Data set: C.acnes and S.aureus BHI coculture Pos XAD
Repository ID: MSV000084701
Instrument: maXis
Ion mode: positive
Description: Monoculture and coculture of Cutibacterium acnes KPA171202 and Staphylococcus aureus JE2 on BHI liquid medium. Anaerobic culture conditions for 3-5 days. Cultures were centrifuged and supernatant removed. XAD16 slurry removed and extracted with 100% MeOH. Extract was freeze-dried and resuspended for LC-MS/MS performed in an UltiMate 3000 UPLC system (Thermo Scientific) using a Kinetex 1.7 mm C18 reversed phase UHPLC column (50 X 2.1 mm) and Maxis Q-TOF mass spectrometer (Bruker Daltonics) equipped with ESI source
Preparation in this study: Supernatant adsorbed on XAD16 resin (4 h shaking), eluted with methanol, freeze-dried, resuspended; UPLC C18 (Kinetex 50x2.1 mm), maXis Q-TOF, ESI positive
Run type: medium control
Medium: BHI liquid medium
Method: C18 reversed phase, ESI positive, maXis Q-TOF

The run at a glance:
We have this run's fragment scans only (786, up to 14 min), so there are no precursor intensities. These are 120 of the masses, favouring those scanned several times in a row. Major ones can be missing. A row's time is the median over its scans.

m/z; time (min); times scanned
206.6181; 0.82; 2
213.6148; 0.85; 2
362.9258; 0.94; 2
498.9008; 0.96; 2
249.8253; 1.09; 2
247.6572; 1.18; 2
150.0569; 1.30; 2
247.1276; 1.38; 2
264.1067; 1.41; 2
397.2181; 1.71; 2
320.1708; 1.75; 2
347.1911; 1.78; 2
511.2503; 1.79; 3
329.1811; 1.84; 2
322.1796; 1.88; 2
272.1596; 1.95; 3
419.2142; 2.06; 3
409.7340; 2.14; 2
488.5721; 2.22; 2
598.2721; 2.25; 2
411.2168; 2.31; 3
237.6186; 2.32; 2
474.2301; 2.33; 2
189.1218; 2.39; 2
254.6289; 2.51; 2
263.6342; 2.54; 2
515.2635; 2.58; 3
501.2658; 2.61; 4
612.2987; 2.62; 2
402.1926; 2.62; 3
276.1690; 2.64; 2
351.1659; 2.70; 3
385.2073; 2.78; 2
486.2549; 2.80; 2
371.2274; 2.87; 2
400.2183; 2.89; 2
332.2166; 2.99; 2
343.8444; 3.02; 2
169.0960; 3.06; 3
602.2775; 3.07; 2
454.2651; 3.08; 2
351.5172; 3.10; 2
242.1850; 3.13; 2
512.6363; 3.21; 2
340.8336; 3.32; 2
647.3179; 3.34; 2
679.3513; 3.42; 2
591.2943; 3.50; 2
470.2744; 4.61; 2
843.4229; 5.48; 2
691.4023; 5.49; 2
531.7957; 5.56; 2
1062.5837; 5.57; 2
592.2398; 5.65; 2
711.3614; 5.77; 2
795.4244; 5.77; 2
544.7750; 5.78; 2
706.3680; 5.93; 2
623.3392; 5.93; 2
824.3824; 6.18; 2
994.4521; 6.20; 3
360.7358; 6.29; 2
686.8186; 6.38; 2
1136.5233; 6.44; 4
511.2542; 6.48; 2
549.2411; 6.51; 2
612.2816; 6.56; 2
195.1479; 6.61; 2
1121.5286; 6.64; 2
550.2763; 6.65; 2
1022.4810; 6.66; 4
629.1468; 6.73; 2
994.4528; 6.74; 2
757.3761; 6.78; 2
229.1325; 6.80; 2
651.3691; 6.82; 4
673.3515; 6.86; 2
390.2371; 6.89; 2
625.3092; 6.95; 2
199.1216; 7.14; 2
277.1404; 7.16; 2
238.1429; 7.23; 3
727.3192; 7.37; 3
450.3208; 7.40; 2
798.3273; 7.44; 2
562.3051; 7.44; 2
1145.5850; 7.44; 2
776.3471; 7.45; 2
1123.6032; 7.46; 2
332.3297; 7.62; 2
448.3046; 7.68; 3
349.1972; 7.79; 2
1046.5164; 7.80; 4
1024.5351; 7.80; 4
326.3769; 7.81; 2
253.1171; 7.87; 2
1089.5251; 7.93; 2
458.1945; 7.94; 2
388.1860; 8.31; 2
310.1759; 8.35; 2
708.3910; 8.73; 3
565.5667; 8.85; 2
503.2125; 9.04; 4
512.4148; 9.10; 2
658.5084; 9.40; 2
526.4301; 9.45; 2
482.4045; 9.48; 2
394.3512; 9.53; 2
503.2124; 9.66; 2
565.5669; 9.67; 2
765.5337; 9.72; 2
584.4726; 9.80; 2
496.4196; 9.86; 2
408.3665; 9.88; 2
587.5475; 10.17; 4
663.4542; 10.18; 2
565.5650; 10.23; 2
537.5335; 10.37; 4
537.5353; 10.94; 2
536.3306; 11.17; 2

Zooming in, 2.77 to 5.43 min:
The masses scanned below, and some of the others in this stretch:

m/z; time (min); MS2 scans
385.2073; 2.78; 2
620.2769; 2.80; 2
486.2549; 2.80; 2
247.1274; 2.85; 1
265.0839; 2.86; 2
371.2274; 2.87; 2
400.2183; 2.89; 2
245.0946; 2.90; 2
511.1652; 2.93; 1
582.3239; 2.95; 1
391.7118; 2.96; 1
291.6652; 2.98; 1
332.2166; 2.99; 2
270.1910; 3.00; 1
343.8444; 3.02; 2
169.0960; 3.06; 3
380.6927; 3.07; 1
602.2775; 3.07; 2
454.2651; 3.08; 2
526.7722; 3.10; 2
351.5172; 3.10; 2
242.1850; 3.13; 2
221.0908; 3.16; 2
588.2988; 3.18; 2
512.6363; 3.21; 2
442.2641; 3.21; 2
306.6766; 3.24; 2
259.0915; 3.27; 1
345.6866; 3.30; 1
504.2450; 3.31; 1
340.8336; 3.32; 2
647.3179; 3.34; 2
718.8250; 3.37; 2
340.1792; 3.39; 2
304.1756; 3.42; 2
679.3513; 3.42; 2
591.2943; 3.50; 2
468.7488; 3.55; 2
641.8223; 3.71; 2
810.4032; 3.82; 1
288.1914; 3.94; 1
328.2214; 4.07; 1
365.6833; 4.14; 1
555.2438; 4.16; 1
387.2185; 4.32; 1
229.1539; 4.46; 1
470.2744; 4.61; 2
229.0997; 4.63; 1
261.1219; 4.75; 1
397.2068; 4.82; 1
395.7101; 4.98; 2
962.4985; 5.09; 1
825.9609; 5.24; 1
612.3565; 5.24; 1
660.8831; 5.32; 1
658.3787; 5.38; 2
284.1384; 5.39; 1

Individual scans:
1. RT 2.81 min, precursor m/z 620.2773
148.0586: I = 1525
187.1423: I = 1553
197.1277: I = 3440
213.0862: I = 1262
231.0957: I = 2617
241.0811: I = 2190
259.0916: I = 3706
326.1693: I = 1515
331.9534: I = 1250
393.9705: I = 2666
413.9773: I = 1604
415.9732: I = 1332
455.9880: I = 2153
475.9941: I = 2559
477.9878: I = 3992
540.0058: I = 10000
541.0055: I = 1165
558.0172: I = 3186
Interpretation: C25H42N5O13+; most likely C25H41N5O13 as [M+H]+. No structure assigned. Some main peaks are unassigned, so the spectrum may be mixed.

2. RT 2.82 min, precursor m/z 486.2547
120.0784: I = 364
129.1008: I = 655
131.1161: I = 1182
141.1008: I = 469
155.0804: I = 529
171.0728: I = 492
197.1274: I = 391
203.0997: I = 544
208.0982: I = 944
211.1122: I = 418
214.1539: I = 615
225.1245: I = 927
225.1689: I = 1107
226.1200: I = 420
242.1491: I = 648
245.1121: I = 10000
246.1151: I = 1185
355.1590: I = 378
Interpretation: C21H36N5O8+; most likely C21H35N5O8 as [M+H]+. No structure assigned.
Chance of each structure for C21H35N5O8 [M+H]+: CC(C)CC(N)C(=O)NC(CCC(N)=O)C(=O)N1CCCC1C(=O)NC(CCC(=O)O)C(=O)O (in silico): 0.10; CCC(C)C(N)C(=O)NC(CCC(N)=O)C(=O)N1CCCC1C(=O)NC(CCC(=O)O)C(=O)O (in silico): 0.07; other: 0.83

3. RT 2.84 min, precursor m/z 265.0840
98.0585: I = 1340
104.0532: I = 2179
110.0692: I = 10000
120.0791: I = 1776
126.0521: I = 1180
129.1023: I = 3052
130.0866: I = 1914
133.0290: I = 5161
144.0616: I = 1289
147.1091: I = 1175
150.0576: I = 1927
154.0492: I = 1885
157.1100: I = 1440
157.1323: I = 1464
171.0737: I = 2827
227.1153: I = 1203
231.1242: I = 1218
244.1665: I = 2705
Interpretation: Ion formula C9H17N2O5S+; adduct and structure open. A better scan would help confirm this.

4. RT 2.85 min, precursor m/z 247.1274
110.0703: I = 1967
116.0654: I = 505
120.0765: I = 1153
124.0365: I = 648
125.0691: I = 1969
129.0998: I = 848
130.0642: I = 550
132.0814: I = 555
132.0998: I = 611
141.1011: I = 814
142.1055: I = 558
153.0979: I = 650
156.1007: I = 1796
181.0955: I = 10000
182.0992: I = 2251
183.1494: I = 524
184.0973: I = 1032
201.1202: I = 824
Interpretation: C10H19N2O5+; most likely C10H18N2O5 as [M+H]+. No structure assigned.

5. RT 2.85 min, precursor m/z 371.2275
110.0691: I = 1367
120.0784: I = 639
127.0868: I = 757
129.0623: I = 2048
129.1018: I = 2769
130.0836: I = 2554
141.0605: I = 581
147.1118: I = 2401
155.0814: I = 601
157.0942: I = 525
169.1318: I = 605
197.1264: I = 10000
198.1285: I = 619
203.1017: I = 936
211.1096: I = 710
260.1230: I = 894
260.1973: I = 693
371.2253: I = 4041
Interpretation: C17H31N4O5+; most likely C17H30N4O5 as [M+H]+. No structure assigned.
Chance of each structure for C17H30N4O5 [M+H]+: Pyroglutamylisoleucyllysine, CCC(C)C(NC(=O)C1CCC(=O)N1)C(=O)NC(CCCCN)C(=O)O: 0.11; PyroGlu-Leu-Lys, CC(C)CC(NC(=O)C1CCC(=O)N1)C(=O)NC(CCCCN)C(=O)O: 0.11; other: 0.78

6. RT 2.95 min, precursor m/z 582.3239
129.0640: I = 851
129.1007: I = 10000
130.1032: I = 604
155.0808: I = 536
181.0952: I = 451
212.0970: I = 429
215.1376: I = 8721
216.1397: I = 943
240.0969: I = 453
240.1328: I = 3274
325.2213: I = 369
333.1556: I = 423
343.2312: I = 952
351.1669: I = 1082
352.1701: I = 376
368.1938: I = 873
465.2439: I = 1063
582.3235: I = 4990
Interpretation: C26H44N7O8+; most likely C26H43N7O8 as [M+H]+. No structure assigned.
Chance of each structure for C26H43N7O8 [M+H]+: CC(C)C(NC(=O)C1CCCN1C(=O)C(CCCCN)NC(=O)C(CCC(N)=O)NC(=O)C1CCC(=O)N1)C(=O)O (in silico): 0.17; other: 0.83

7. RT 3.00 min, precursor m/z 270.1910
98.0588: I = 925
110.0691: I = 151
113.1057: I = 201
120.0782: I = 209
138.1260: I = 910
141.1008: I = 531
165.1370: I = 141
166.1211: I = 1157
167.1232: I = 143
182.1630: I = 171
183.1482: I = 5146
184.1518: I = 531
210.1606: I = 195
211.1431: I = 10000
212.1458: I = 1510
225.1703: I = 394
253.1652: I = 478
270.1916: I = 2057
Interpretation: Tentatively cyclo(L-Leu-Arg), CC(C)CC1NC(=O)C(CCCNC(=N)N)NC1=O or a related isomer (C12H23N5O2, [M+H]+). Class: Carboxylic acids and derivatives.
Chance of each structure for C12H23N5O2 [M+H]+: cyclo(L-Leu-Arg), CC(C)CC1NC(=O)C(CCCNC(=N)N)NC1=O: 0.36; CCC(C)C1NC(=O)C(CCCNC(=N)N)NC1=O (in silico): 0.08; other: 0.56

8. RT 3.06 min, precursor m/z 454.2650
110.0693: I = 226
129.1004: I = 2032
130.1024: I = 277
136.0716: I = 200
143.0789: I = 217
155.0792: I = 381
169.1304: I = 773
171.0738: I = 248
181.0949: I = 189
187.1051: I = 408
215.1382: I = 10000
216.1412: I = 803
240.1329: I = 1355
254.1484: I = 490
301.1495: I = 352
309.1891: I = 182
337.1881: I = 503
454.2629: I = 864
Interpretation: C21H36N5O6+; most likely C21H35N5O6 as [M+H]+. No structure assigned.
Chance of each structure for C21H35N5O6 [M+H]+: CC(C)C(NC(=O)C1CCCN1C(=O)C(CCCCN)NC(=O)C1CCC(=O)N1)C(=O)O (in silico): 0.22; other: 0.78

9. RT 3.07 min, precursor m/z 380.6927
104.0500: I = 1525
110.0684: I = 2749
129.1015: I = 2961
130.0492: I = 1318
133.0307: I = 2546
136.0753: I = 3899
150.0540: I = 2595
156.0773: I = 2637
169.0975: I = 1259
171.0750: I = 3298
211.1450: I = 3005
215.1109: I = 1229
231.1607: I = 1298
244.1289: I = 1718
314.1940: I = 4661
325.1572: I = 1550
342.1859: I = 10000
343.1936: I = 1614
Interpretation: Fragments with one fitting formula: 136.0753 C8H10NO+, 130.0492 C5H8NO3+. No formula scored well. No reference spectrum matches.

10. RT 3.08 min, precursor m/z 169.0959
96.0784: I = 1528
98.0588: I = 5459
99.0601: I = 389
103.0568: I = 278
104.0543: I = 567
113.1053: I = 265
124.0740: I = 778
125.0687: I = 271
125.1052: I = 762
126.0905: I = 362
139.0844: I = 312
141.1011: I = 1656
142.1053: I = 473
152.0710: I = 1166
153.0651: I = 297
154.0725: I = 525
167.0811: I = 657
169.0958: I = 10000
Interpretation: C8H13N2O2+; most likely C8H12N2O2 as [M+H]+. No structure assigned.
Chance of each structure for C8H12N2O2 [M+H]+: Cyclo(-Ala-Pro), CC1N=C(O)C2CCCN2C1=O: 0.49; 3-methyl-6-propan-2-ylidenepiperazine-2,5-dione, CC(C)=C1NC(=O)C(C)NC1=O: 0.15; other: 0.36

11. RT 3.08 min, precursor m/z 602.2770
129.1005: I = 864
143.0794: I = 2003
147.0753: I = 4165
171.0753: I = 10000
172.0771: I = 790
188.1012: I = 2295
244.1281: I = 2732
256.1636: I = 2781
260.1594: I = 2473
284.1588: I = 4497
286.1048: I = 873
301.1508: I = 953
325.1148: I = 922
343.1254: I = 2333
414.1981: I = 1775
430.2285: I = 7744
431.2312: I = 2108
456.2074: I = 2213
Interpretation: C24H40N7O11+; most likely C24H39N7O11 as [M+H]+. No structure assigned.

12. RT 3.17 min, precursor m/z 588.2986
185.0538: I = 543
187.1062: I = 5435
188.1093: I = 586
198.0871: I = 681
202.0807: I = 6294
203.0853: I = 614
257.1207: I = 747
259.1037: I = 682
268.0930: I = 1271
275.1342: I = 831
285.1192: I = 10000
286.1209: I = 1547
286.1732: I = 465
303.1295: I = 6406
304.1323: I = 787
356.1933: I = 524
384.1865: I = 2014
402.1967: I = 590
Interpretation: C24H42N7O10+; most likely C24H41N7O10 as [M+H]+. No structure assigned.

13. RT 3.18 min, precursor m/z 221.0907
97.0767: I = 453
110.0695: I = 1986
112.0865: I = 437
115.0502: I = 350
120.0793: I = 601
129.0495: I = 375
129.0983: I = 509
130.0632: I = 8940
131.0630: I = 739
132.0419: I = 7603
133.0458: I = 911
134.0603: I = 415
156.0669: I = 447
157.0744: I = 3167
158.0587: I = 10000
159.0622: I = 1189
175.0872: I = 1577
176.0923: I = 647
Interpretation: C11H13N2O3+; most likely C11H12N2O3 as [M+H]+. No structure assigned.
Chance of each structure for C11H12N2O3 [M+H]+: Oxindolylalanine, NC(CC1C(=O)Nc2ccccc21)C(=O)O: 0.21; 2-amino-3-(3-hydroxyindol-3-yl)propanoic acid, NC(CC1(O)C=Nc2ccccc21)C(=O)O: 0.05; 2-(3-amino-2-oxo-3,4-dihydro-1H-quinolin-4-yl)acetic acid, NC1C(=O)Nc2ccccc2C1CC(=O)O: 0.04; NC1CC2(O)C(O)c3ccccc3N2C1=O (in silico): 0.03; other: 0.67

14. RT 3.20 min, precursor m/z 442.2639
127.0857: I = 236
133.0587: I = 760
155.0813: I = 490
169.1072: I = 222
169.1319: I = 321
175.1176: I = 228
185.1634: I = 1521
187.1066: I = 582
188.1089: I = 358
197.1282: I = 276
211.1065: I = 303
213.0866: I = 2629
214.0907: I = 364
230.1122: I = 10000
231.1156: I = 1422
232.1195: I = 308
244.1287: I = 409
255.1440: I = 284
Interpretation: C20H36N5O6+; most likely C20H35N5O6 as [M+H]+. No structure assigned.
Chance of each structure for C20H35N5O6 [M+H]+: CCC(C)C(N)C(=O)NC(C(=O)N1CCCC1C(=O)NC(CC(N)=O)C(=O)O)C(C)C (in silico): 0.10; CC(C)CC(N)C(=O)NC(C(=O)N1CCCC1C(=O)NC(CC(N)=O)C(=O)O)C(C)C (in silico): 0.07; other: 0.83

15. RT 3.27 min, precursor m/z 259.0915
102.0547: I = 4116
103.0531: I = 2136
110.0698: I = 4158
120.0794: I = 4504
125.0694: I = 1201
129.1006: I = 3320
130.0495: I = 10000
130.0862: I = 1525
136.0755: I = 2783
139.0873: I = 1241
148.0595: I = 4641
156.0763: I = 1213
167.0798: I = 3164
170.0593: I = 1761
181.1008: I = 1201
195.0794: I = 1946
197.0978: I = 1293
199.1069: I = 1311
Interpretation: Ion formula C10H15N2O6+; adduct and structure open. Class: Carboxylic acids and derivatives.

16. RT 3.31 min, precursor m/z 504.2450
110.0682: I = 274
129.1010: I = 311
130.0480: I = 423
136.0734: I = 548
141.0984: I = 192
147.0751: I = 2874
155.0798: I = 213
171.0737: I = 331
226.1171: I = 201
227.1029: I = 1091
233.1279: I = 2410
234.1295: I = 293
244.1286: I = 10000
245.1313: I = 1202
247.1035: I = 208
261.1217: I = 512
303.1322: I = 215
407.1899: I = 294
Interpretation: Ion formula C24H34N5O7+; adduct and structure open.

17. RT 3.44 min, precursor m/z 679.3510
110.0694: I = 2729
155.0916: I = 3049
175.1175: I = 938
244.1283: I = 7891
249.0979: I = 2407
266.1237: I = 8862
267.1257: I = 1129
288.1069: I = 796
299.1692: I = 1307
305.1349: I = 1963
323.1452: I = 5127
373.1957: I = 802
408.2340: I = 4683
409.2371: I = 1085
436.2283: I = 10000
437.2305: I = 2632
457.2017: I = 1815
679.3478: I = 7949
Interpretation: C29H47N10O9+; most likely C29H46N10O9 as [M+H]+. No structure assigned.
Chance of each structure for C29H46N10O9 [M+H]+: CC(C)CC(NC(=O)CNC(=O)C(CCC(N)=O)NC(=O)C(N)Cc1cnc[nH]1)C(=O)N1CCCC1C(=O)NC(CCC(N)=O)C(=O)O: 0.46; CCC(C)C(NC(=O)CNC(=O)C(CCC(N)=O)NC(=O)C(N)Cc1cnc[nH]1)C(=O)N1CCCC1C(=O)NC(CCC(N)=O)C(=O)O (in silico): 0.05; other: 0.49

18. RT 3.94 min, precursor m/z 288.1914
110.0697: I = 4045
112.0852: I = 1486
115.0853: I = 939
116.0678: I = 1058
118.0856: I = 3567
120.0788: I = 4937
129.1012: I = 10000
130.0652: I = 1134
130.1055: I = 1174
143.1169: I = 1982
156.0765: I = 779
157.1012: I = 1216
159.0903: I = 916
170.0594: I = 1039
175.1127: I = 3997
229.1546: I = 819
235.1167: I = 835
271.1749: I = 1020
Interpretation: C13H26N3O4+; most likely C13H25N3O4 as [M+H]+. No structure assigned.

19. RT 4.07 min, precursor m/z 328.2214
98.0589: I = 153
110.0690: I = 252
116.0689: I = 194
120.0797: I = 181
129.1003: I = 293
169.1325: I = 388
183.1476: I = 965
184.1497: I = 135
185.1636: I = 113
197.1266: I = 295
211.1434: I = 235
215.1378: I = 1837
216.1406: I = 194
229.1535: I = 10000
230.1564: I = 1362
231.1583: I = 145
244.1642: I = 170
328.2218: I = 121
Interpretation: C16H30N3O4+; most likely C16H29N3O4 as [M+H]+. No structure assigned. Class: Carboxylic acids and derivatives.
Chance of each structure for C16H29N3O4 [M+H]+: Diprotin B, CC(C)CC(NC(=O)C1CCCN1C(=O)C(N)C(C)C)C(=O)O: 0.50; CCC(C)C(NC(=O)C1CCCN1C(=O)C(N)C(C)C)C(=O)O: 0.31; other: 0.19

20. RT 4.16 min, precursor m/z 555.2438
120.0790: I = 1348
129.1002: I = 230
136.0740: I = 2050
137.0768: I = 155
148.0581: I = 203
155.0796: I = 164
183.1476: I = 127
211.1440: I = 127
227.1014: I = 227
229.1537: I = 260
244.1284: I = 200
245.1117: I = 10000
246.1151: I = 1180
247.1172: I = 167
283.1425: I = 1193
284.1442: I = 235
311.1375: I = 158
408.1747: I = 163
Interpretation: Ion formula C28H35N4O8+; adduct and structure open.

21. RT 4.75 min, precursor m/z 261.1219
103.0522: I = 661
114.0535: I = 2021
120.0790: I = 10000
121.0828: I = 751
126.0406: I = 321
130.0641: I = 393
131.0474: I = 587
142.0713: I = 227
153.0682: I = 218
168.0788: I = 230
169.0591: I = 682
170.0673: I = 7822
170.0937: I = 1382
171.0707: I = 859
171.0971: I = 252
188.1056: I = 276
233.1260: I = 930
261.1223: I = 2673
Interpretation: Tentative: cyclo(Phe-4-Hyp) (C14H16N2O3, [M+H]+), O=C1NC(Cc2ccccc2)C(=O)N2CC(O)CC12, or a close isomer.

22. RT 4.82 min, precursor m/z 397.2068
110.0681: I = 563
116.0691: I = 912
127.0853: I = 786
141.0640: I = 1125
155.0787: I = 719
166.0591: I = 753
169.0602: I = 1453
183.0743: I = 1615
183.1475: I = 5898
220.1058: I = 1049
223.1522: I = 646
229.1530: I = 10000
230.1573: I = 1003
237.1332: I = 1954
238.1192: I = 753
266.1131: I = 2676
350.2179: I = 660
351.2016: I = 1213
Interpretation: C18H29N4O6+; most likely C18H28N4O6 as [M+H]+. No structure assigned.
Chance of each structure for C18H28N4O6 [M+H]+: CCC(C)C(NC(=O)C1CCCN1C(=O)CNC(=O)C1CCC(=O)N1)C(=O)O (in silico): 0.12; CC(C)CC(NC(=O)C1CCCN1C(=O)CNC(=O)C1CCC(=O)N1)C(=O)O (in silico): 0.06; other: 0.82

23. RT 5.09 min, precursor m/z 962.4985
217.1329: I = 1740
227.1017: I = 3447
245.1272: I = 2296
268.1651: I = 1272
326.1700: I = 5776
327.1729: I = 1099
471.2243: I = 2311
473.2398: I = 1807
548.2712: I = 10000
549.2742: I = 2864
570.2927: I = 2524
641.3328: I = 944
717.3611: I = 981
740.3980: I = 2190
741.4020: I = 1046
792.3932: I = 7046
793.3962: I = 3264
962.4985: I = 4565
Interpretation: C48H68N9O12+; most likely C48H67N9O12 as [M+H]+. No structure assigned. Class: Carboxylic acids and derivatives.
Chance of each structure for C48H67N9O12 [M+H]+: CC(NC(=O)C(N)C(C)C)C(=O)N1CCCC1C(=O)NC(Cc1ccccc1)C(=O)N1CCCC1C(=O)NC(CCC(=O)O)C(=O)NC(C(=O)NC(Cc1ccccc1)C(=O)NCC(=O)O)C(C)C (in silico): 0.14; other: 0.86

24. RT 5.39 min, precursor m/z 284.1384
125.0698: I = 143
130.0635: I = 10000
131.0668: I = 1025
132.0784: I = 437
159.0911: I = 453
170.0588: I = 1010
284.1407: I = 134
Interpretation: Neutral formula C16H17N3O2 ([M+H]+); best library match cyclo(L-Trp-L-Pro), SMILES c12ccccc1c(CC1NC(=O)C3CCCN3C1=O)c[nH]2.

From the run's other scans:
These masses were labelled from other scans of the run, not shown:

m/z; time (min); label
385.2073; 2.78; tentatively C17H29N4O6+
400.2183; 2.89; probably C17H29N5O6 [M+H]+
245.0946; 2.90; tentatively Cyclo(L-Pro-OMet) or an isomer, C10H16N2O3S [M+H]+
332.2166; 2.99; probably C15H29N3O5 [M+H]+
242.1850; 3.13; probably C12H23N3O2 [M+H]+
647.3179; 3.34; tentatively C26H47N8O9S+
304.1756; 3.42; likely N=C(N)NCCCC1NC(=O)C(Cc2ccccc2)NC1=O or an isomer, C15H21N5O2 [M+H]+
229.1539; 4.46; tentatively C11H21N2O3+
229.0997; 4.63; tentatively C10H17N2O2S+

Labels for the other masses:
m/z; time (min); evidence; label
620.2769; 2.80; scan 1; probably C25H41N5O13 [M+H]+ (the spectrum may be mixed)
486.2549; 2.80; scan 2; probably C21H35N5O8 [M+H]+
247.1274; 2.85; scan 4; probably C10H18N2O5 [M+H]+
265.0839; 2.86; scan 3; probably C9H17N2O5S+
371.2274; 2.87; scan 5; probably C17H30N4O5 [M+H]+
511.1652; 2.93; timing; probably [2M+Na]+ of the molecule that gives 245.0946 (tentatively Cyclo(L-Pro-OMet) or an isomer)
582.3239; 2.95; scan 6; probably C26H43N7O8 [M+H]+
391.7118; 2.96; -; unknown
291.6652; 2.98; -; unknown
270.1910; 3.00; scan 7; tentatively cyclo(L-Leu-Arg) or an isomer, C12H23N5O2 [M+H]+
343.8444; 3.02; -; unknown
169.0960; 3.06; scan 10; probably C8H12N2O2 [M+H]+
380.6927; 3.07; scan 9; unknown
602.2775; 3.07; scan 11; probably C24H39N7O11 [M+H]+
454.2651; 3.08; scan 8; probably C21H35N5O6 [M+H]+
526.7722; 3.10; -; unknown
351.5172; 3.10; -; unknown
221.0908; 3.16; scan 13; probably C11H12N2O3 [M+H]+
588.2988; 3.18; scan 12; probably C24H41N7O10 [M+H]+
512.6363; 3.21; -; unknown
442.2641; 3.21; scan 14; probably C20H35N5O6 [M+H]+
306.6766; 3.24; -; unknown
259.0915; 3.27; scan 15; C10H15N2O6+
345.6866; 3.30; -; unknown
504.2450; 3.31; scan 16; C24H34N5O7+
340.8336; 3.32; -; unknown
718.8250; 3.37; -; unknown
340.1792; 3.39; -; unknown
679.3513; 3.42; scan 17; probably C29H46N10O9 [M+H]+
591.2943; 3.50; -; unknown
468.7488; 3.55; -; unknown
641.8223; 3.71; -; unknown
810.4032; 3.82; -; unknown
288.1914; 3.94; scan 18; probably C13H25N3O4 [M+H]+
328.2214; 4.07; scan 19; probably C16H29N3O4 [M+H]+
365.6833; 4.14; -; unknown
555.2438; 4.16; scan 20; C28H35N4O8+
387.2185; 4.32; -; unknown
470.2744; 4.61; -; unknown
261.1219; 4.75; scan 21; tentatively cyclo(Phe-4-Hyp) or an isomer, C14H16N2O3 [M+H]+
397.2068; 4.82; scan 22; probably C18H28N4O6 [M+H]+
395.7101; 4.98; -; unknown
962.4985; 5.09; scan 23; probably C48H67N9O12 [M+H]+
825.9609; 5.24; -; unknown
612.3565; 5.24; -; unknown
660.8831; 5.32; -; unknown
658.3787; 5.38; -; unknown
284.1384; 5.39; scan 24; putatively cyclo(L-Trp-L-Pro), C16H17N3O2 [M+H]+

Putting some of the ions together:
- At 2.90 min, 2 masses probably come from one molecule, tentatively Cyclo(L-Pro-OMet) or an isomer (C10H16N2O3S): 245.0946 [M+H]+ and 511.1652 [2M+Na]+.